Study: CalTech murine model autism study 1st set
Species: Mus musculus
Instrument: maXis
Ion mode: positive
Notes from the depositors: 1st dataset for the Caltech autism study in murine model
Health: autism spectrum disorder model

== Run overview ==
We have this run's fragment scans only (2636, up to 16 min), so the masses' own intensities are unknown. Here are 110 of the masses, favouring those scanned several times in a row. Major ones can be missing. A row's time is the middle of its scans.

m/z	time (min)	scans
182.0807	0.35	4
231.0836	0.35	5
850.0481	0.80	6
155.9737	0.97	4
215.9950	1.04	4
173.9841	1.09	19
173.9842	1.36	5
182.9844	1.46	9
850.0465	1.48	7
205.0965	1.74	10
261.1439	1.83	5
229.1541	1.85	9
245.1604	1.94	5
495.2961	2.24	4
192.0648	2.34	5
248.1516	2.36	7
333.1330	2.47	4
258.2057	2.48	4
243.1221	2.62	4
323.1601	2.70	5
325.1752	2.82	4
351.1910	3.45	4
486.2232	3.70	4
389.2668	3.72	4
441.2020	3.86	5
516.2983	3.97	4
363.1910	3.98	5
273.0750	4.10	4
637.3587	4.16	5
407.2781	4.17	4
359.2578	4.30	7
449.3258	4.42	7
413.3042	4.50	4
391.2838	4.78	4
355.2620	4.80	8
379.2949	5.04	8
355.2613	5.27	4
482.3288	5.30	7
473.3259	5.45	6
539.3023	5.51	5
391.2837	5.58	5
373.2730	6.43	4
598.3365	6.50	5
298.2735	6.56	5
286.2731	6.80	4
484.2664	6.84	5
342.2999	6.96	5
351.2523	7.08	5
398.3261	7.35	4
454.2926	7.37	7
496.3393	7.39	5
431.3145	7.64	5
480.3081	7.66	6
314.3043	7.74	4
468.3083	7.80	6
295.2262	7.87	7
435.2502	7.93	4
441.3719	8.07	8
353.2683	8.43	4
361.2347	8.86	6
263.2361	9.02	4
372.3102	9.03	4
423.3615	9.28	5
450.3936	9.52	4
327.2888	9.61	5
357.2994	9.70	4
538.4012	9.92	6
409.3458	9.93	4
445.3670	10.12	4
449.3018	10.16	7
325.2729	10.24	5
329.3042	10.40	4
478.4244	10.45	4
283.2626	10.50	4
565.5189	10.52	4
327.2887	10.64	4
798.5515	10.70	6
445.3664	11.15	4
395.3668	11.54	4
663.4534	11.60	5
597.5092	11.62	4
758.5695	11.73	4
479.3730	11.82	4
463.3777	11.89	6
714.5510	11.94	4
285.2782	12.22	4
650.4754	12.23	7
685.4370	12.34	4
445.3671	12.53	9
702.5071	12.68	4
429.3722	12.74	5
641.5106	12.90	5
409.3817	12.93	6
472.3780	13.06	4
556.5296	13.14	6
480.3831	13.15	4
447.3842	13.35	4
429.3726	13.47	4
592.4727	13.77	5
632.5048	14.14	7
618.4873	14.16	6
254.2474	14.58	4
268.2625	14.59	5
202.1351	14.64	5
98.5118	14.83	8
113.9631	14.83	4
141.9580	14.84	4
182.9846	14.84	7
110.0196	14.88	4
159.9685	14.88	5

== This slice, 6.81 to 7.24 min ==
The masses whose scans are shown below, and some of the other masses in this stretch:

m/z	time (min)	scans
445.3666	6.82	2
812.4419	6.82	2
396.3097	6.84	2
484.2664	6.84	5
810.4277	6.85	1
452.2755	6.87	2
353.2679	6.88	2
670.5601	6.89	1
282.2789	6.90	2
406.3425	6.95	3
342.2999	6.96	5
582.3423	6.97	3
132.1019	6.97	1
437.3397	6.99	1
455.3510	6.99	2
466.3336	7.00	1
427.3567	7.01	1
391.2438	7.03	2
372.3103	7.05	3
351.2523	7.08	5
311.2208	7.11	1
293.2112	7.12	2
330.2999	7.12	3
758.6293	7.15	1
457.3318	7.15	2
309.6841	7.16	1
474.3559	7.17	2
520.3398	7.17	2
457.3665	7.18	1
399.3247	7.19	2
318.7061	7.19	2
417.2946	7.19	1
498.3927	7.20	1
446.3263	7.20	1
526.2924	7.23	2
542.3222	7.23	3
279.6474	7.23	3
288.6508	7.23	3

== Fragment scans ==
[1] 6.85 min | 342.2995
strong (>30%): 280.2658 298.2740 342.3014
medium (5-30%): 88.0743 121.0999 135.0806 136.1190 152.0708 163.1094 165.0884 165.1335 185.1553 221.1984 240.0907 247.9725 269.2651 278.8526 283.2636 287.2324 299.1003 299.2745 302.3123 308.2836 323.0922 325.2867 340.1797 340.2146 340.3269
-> Small ions: 135.0806 C9H11O+. Formula: undetermined. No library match.

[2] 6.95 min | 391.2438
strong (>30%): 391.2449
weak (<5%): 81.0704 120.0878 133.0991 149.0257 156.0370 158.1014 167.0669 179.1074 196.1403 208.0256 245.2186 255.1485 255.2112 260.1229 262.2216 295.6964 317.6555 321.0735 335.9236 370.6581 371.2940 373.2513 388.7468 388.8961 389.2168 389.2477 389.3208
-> Ion formula probably C21H36NaO5+. Another ion of the same compound would help confirm this.

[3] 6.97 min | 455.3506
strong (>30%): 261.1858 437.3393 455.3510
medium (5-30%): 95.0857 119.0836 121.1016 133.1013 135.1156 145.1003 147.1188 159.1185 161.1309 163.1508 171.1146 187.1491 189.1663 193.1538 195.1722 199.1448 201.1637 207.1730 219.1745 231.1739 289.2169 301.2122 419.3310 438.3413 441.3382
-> Ion formula C30H47O3+; adduct and structure open. This scan alone may not settle the call.

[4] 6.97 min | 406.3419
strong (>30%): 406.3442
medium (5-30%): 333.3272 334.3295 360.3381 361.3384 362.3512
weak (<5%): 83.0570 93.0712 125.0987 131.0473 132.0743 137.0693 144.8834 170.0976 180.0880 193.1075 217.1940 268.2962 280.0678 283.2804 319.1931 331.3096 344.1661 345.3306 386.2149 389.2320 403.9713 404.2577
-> Mass differences fit CO2 to 362.3512. Formula: undetermined. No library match.

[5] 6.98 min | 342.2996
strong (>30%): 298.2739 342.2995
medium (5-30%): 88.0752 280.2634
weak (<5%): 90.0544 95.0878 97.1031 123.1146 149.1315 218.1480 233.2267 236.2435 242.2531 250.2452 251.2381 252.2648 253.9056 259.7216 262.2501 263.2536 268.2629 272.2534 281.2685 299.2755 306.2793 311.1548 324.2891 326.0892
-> Likely formula C20H39NO3 ([M+H]+, ion C20H40NO3+). Confidence 0.82.
Ranked candidates for C20H39NO3 [M+H]+: 4-(2-aminoethyl)-2-(1-hydroxyethyl)hexadec-9-enoic acid, CCCCCCC=CCCCCC(CCN)CC(C(=O)O)C(C)O (7%) | CCCCCCC=CCCCC(CCC(C(=O)O)C(C)O)CNC (5%) | none of these (88%)
Assigned peaks: 342.2995 = C20H40NO3+ precursor | 324.2891 = C20H38NO2+ loss of H2O | 306.2793 = C20H36NO+ loss of 2 H2O | 298.2739 = C18H36NO2+ loss of C2H4O | 280.2634 = C18H34NO+ loss of C2H6O2 | 268.2629 = C17H34NO+ loss of C3H6O2 | 233.2267 = C17H29+ | 88.0752 = C4H10NO+

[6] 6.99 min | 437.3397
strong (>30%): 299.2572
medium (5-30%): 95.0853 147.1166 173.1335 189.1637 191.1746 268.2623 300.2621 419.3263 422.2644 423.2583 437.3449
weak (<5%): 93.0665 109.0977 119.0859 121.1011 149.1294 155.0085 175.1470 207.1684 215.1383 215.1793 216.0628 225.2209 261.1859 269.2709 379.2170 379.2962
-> Small ions: 147.1166 C11H15+, 95.0853 C7H11+. Tentative formulas, best first: C22H49N2O4S+, score 0.13. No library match.

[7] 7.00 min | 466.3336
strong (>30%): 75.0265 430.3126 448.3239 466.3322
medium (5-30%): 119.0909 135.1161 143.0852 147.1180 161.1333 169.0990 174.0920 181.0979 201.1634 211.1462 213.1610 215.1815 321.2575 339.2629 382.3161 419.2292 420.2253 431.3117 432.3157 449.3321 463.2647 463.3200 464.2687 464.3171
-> Ion formula probably C27H48NO3S+. The call may need more than this one scan. Confidence 0.52.
Ranked candidates for C27H47NO3S [M+H]+: CSCCNC(=O)CCC(C)C1CCC2C3C(O)CC4CC(O)CCC4(C)C3CCC12C (9%) | CSCCNC(=O)CCC(C)C1CCC2C3CCC4CC(O)CCC4(C)C3CC(O)C12C (3%) | none of these (88%)
Assigned peaks: 466.3322 = C27H48NO3S+ precursor | 448.3239 = C27H46NO2S+ loss of H2O | 430.3126 = C27H44NOS+ loss of 2 H2O | 321.2575 = C24H33+ | 215.1815 = C13H27S+ | 201.1634 = C15H21+ | 143.0852 = C11H11+ | 135.1161 = C10H15+ | 75.0265 = C3H7S+

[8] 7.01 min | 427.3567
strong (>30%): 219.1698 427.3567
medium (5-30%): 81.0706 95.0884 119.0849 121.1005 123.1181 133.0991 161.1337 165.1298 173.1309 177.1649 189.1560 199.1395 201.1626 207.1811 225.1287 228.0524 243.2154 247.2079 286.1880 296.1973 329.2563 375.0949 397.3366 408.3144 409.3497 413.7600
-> Ion formula probably C29H47O2+. Much of the strong signal is not assigned to this ion.

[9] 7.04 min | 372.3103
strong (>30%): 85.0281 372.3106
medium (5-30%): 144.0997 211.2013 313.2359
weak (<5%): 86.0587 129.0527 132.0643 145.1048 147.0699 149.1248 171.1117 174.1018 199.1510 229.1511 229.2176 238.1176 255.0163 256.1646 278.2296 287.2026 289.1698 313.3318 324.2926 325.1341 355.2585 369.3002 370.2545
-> Ion formula C21H42NO4+; adduct and structure open. Confidence 0.99. Likely class: Fatty Acyls.
Assigned peaks: 372.3106 = C21H42NO4+ precursor | 313.2359 = C18H33O4+ loss of C3H9N | 132.0643 = C5H10NO3+ | 85.0281 = C4H5O2+

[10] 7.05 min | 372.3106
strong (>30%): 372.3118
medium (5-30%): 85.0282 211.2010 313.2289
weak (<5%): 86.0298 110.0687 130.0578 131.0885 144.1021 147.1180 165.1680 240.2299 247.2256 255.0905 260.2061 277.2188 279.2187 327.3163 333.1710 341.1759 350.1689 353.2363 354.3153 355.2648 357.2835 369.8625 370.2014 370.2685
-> Ion formula C21H42NO4+; adduct and structure open. Confidence 1.00.
Assigned peaks: 372.3118 = C21H42NO4+ precursor | 247.2256 = C14H31O3+ | 144.1021 = C7H14NO2+ | 85.0282 = C4H5O2+

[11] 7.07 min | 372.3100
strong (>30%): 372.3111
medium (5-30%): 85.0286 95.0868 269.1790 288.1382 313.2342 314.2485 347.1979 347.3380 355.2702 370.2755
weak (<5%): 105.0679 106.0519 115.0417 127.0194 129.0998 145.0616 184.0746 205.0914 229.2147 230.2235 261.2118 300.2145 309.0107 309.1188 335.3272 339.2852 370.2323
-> Ion formula probably C21H42NO4+.

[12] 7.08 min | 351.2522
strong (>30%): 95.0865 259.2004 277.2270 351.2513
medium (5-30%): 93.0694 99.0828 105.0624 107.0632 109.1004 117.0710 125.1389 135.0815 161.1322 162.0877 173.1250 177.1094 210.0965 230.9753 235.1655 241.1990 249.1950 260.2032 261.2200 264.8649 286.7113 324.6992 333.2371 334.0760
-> Ion formula probably C21H35O4+. Much of the strong signal is not assigned to this ion.

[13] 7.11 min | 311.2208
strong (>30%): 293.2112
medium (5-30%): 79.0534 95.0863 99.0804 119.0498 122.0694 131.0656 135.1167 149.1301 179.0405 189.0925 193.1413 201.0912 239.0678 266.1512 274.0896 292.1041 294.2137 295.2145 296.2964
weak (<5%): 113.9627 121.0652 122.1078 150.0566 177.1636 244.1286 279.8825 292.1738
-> Likely formula C18H30O4 ([M+H]+, ion C18H31O4+). Confidence 0.82.
Ranked candidates for C18H30O4 [M+H]+: Plymuthipyranone B, CCCCCCCCCC1CC(=O)C(=C(O)CCC)C(=O)O1 (15%) | 3-(1-hydroxyoctylidene)-6-pentyloxane-2,4-dione, CCCCCCCC(O)=C1C(=O)CC(CCCCC)OC1=O (5%) | none of these (80%)
Assigned peaks: 293.2112 = C18H29O3+ loss of H2O | 177.1636 = C13H21+ | 135.1167 = C10H15+ | 121.0652 = C8H9O+ | 119.0498 = C8H7O+ | 99.0804 = C6H11O+ | 79.0534 = C6H7+

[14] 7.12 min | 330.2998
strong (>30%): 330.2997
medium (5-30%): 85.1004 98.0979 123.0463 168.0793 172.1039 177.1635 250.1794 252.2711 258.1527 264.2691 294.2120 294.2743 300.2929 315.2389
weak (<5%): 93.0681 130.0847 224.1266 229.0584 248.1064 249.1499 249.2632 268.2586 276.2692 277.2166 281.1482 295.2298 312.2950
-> Ion formula probably C19H40NO3+.

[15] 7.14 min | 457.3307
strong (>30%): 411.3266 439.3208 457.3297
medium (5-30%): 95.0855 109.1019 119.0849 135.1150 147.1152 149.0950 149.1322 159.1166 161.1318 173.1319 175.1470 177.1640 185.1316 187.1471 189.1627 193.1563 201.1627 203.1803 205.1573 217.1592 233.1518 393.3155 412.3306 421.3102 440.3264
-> Ion formula C29H45O4+; adduct and structure open. Confidence 1.00.
Assigned peaks: 457.3297 = C29H45O4+ precursor | 439.3208 = C29H43O3+ loss of H2O | 421.3102 = C29H41O2+ loss of 2 H2O | 393.3155 = C28H41O+ loss of CH2O2 + H2O | 233.1518 = C15H21O2+ | 205.1573 = C14H21O+ | 201.1627 = C15H21+ | 189.1627 = C14H21+ | 187.1471 = C14H19+ | 185.1316 = C14H17+ | 177.1640 = C13H21+ | 175.1470 = C13H19+ | 173.1319 = C13H17+ | 161.1318 = C12H17+ | 159.1166 = C12H15+ | 149.1322 = C11H17+ | 149.0950 = C10H13O+ | 119.0849 = C9H11+ | 95.0855 = C7H11+

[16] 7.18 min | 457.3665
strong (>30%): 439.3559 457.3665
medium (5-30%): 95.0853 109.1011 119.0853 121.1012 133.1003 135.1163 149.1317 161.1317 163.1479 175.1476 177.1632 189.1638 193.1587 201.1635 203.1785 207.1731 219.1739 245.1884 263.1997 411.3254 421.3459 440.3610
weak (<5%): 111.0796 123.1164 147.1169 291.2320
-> Ion formula C30H49O3+; adduct and structure open. Confidence 1.00.
Assigned peaks: 457.3665 = C30H49O3+ precursor | 439.3559 = C30H47O2+ loss of H2O | 421.3459 = C30H45O+ loss of 2 H2O | 411.3254 = C28H43O2+ loss of C2H6O | 291.2320 = C19H31O2+ | 263.1997 = C17H27O2+ | 245.1884 = C17H25O+ | 219.1739 = C15H23O+ | 207.1731 = C14H23O+ | 203.1785 = C15H23+ | 201.1635 = C15H21+ | 193.1587 = C13H21O+ | 189.1638 = C14H21+ | 177.1632 = C13H21+ | 175.1476 = C13H19+ | 163.1479 = C12H19+ | 161.1317 = C12H17+ | 149.1317 = C11H17+ | 147.1169 = C11H15+ | 135.1163 = C10H15+ | 133.1003 = C10H13+ | 123.1164 = C9H15+ | 121.1012 = C9H13+ | 119.0853 = C9H11+ | 111.0796 = C7H11O+ | 109.1011 = C8H13+ | 95.0853 = C7H11+

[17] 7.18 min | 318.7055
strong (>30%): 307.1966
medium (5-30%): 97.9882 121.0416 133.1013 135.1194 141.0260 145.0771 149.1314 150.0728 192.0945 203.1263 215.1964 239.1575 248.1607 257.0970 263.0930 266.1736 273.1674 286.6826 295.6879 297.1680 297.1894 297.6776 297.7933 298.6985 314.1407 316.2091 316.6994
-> Formula: undetermined. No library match.

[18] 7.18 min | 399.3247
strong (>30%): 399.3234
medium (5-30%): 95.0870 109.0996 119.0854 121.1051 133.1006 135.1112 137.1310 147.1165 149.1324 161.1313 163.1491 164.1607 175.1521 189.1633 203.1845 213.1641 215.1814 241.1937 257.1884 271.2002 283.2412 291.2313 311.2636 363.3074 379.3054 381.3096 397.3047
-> Ion formula probably C27H43O2+.

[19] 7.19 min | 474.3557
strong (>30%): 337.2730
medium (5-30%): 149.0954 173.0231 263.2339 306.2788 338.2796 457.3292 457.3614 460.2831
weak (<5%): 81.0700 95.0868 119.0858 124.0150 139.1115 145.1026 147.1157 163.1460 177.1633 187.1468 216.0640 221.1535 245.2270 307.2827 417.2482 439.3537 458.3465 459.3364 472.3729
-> Ion formula probably C29H48NO4+. This scan alone may not settle the call. Confidence 0.87.
Assigned peaks: 457.3292 = C29H45O4+ loss of NH3 | 337.2730 = C21H37O3+ | 306.2788 = C20H36NO+ | 177.1633 = C13H21+ | 149.0954 = C10H13O+

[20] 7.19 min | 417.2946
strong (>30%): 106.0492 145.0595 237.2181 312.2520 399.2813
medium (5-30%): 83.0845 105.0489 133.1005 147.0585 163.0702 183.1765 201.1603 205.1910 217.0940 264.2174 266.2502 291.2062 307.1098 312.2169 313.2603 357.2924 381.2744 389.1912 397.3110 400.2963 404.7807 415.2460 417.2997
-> Small ions: 133.1005 C10H13+, 106.0492 C3H8NO3+, 83.0845 C6H11+. Formula: undetermined. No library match.

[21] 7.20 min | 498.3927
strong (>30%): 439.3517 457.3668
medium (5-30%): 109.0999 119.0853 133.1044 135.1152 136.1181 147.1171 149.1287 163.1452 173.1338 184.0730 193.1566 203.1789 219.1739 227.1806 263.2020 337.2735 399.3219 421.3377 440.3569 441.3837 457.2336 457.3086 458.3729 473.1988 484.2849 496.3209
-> Ion formula probably C32H52NO3+.

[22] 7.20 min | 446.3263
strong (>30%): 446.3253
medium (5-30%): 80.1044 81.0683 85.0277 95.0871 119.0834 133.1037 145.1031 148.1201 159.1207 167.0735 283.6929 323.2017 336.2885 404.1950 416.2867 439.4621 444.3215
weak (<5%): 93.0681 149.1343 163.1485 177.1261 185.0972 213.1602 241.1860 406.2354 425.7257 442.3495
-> Ion formula C27H44NO4+; adduct and structure open.

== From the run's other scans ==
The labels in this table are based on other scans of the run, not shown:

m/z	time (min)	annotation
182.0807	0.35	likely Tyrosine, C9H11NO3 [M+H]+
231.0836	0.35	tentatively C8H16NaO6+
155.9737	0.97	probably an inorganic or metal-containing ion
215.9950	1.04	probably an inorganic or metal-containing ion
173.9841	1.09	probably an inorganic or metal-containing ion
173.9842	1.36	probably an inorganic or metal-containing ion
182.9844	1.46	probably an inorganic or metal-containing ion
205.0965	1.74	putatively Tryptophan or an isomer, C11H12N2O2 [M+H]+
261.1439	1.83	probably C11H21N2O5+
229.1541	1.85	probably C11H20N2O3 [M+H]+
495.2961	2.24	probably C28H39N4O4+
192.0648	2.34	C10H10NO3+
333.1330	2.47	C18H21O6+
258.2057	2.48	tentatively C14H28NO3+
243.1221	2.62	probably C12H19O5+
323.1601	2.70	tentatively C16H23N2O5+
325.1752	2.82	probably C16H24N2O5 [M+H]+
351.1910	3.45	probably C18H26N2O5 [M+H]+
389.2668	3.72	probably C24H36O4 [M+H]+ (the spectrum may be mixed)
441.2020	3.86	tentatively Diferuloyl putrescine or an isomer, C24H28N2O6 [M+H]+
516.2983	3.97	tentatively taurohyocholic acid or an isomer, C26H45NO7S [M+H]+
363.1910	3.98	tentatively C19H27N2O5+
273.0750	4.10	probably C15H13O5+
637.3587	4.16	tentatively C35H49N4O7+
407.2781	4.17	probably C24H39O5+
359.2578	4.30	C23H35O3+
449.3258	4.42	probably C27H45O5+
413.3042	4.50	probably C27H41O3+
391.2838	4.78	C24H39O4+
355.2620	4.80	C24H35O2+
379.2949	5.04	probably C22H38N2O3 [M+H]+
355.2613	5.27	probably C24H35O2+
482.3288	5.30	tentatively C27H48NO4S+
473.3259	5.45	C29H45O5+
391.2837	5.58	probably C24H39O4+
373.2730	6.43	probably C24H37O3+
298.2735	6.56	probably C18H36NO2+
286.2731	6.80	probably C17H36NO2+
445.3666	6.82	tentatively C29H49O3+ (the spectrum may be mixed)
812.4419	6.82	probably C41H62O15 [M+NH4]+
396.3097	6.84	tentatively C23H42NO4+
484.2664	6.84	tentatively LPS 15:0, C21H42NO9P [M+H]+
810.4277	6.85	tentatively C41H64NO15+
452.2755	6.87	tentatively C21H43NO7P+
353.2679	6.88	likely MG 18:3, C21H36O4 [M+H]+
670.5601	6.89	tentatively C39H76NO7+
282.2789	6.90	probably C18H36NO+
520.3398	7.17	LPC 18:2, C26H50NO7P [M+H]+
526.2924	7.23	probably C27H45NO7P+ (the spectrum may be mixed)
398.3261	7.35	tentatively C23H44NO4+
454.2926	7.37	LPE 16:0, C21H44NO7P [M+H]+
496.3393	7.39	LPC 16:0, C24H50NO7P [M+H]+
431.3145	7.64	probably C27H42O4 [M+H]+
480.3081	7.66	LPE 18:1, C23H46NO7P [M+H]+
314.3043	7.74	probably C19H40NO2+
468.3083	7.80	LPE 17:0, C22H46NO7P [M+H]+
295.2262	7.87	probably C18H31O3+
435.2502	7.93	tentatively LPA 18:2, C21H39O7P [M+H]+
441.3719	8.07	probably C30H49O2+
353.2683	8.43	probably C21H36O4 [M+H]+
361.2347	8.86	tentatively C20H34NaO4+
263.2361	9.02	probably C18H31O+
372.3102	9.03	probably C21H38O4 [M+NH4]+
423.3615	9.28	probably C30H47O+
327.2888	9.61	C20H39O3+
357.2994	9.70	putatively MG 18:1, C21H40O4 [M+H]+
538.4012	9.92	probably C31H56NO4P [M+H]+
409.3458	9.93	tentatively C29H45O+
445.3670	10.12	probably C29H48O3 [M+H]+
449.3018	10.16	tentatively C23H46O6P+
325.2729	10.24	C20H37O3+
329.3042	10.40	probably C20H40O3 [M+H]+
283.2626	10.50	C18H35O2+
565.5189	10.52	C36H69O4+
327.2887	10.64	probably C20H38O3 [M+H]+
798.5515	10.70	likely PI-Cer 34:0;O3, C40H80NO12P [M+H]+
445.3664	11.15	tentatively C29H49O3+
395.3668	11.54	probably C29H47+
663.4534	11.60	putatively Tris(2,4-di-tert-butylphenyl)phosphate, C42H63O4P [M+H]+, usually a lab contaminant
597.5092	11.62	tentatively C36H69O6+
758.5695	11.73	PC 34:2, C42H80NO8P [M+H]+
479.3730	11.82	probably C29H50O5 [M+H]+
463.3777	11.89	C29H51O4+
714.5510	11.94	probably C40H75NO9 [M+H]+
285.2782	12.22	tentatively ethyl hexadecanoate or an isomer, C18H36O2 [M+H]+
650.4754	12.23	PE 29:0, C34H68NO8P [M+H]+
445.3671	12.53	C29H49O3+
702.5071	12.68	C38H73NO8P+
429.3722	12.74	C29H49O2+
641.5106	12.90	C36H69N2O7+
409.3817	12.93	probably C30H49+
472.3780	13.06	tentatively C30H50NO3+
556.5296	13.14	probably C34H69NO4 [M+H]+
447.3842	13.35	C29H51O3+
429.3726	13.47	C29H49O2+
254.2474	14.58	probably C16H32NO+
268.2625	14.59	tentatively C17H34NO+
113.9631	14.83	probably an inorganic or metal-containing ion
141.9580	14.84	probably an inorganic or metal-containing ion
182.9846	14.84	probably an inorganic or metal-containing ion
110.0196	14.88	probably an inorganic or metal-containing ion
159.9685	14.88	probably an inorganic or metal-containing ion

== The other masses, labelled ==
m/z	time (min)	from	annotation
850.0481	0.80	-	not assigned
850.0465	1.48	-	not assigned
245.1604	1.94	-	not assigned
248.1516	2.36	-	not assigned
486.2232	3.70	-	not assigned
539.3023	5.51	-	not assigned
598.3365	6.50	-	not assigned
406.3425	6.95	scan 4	not assigned
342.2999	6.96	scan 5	probably C20H39NO3 [M+H]+
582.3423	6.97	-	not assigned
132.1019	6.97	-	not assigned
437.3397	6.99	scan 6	not assigned
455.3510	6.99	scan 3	probably C30H47O3+
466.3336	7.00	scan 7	tentatively C27H48NO3S+
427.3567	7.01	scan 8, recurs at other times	tentatively C29H47O2+ (the spectrum may be mixed) (perhaps background, or a peak's tail)
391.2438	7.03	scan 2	tentatively C21H36NaO5+
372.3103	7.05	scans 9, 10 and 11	C21H42NO4+
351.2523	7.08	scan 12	tentatively C21H35O4+ (the spectrum may be mixed)
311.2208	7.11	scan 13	probably C18H30O4 [M+H]+
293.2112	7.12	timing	probably [M+H-H2O]+ of the molecule that gives 311.2208 (C18H30O4)
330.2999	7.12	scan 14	tentatively C19H40NO3+
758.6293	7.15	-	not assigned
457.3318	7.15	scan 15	C29H45O4+
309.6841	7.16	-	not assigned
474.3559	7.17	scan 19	tentatively C29H48NO4+
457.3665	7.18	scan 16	C30H49O3+
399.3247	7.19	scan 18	tentatively C27H43O2+
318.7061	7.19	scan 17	not assigned
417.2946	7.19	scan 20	not assigned
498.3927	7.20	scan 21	tentatively C32H52NO3+
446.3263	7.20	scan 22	probably C27H44NO4+
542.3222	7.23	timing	probably [M+Na]+ of the molecule that gives 520.3398 (LPC 18:2)
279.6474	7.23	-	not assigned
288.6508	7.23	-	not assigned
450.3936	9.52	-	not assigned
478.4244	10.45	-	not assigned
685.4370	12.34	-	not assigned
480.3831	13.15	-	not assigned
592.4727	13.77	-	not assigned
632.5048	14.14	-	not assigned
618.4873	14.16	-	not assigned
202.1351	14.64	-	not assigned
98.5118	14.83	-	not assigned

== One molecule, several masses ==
- At 7.11 min, 2 masses probably come from one molecule, C18H30O4: 311.2208 [M+H]+ and 293.2112 [M+H-H2O]+.
- At 7.17 min, 2 masses probably come from one molecule, LPC 18:2 (C26H50NO7P): 520.3398 [M+H]+ and 542.3222 [M+Na]+.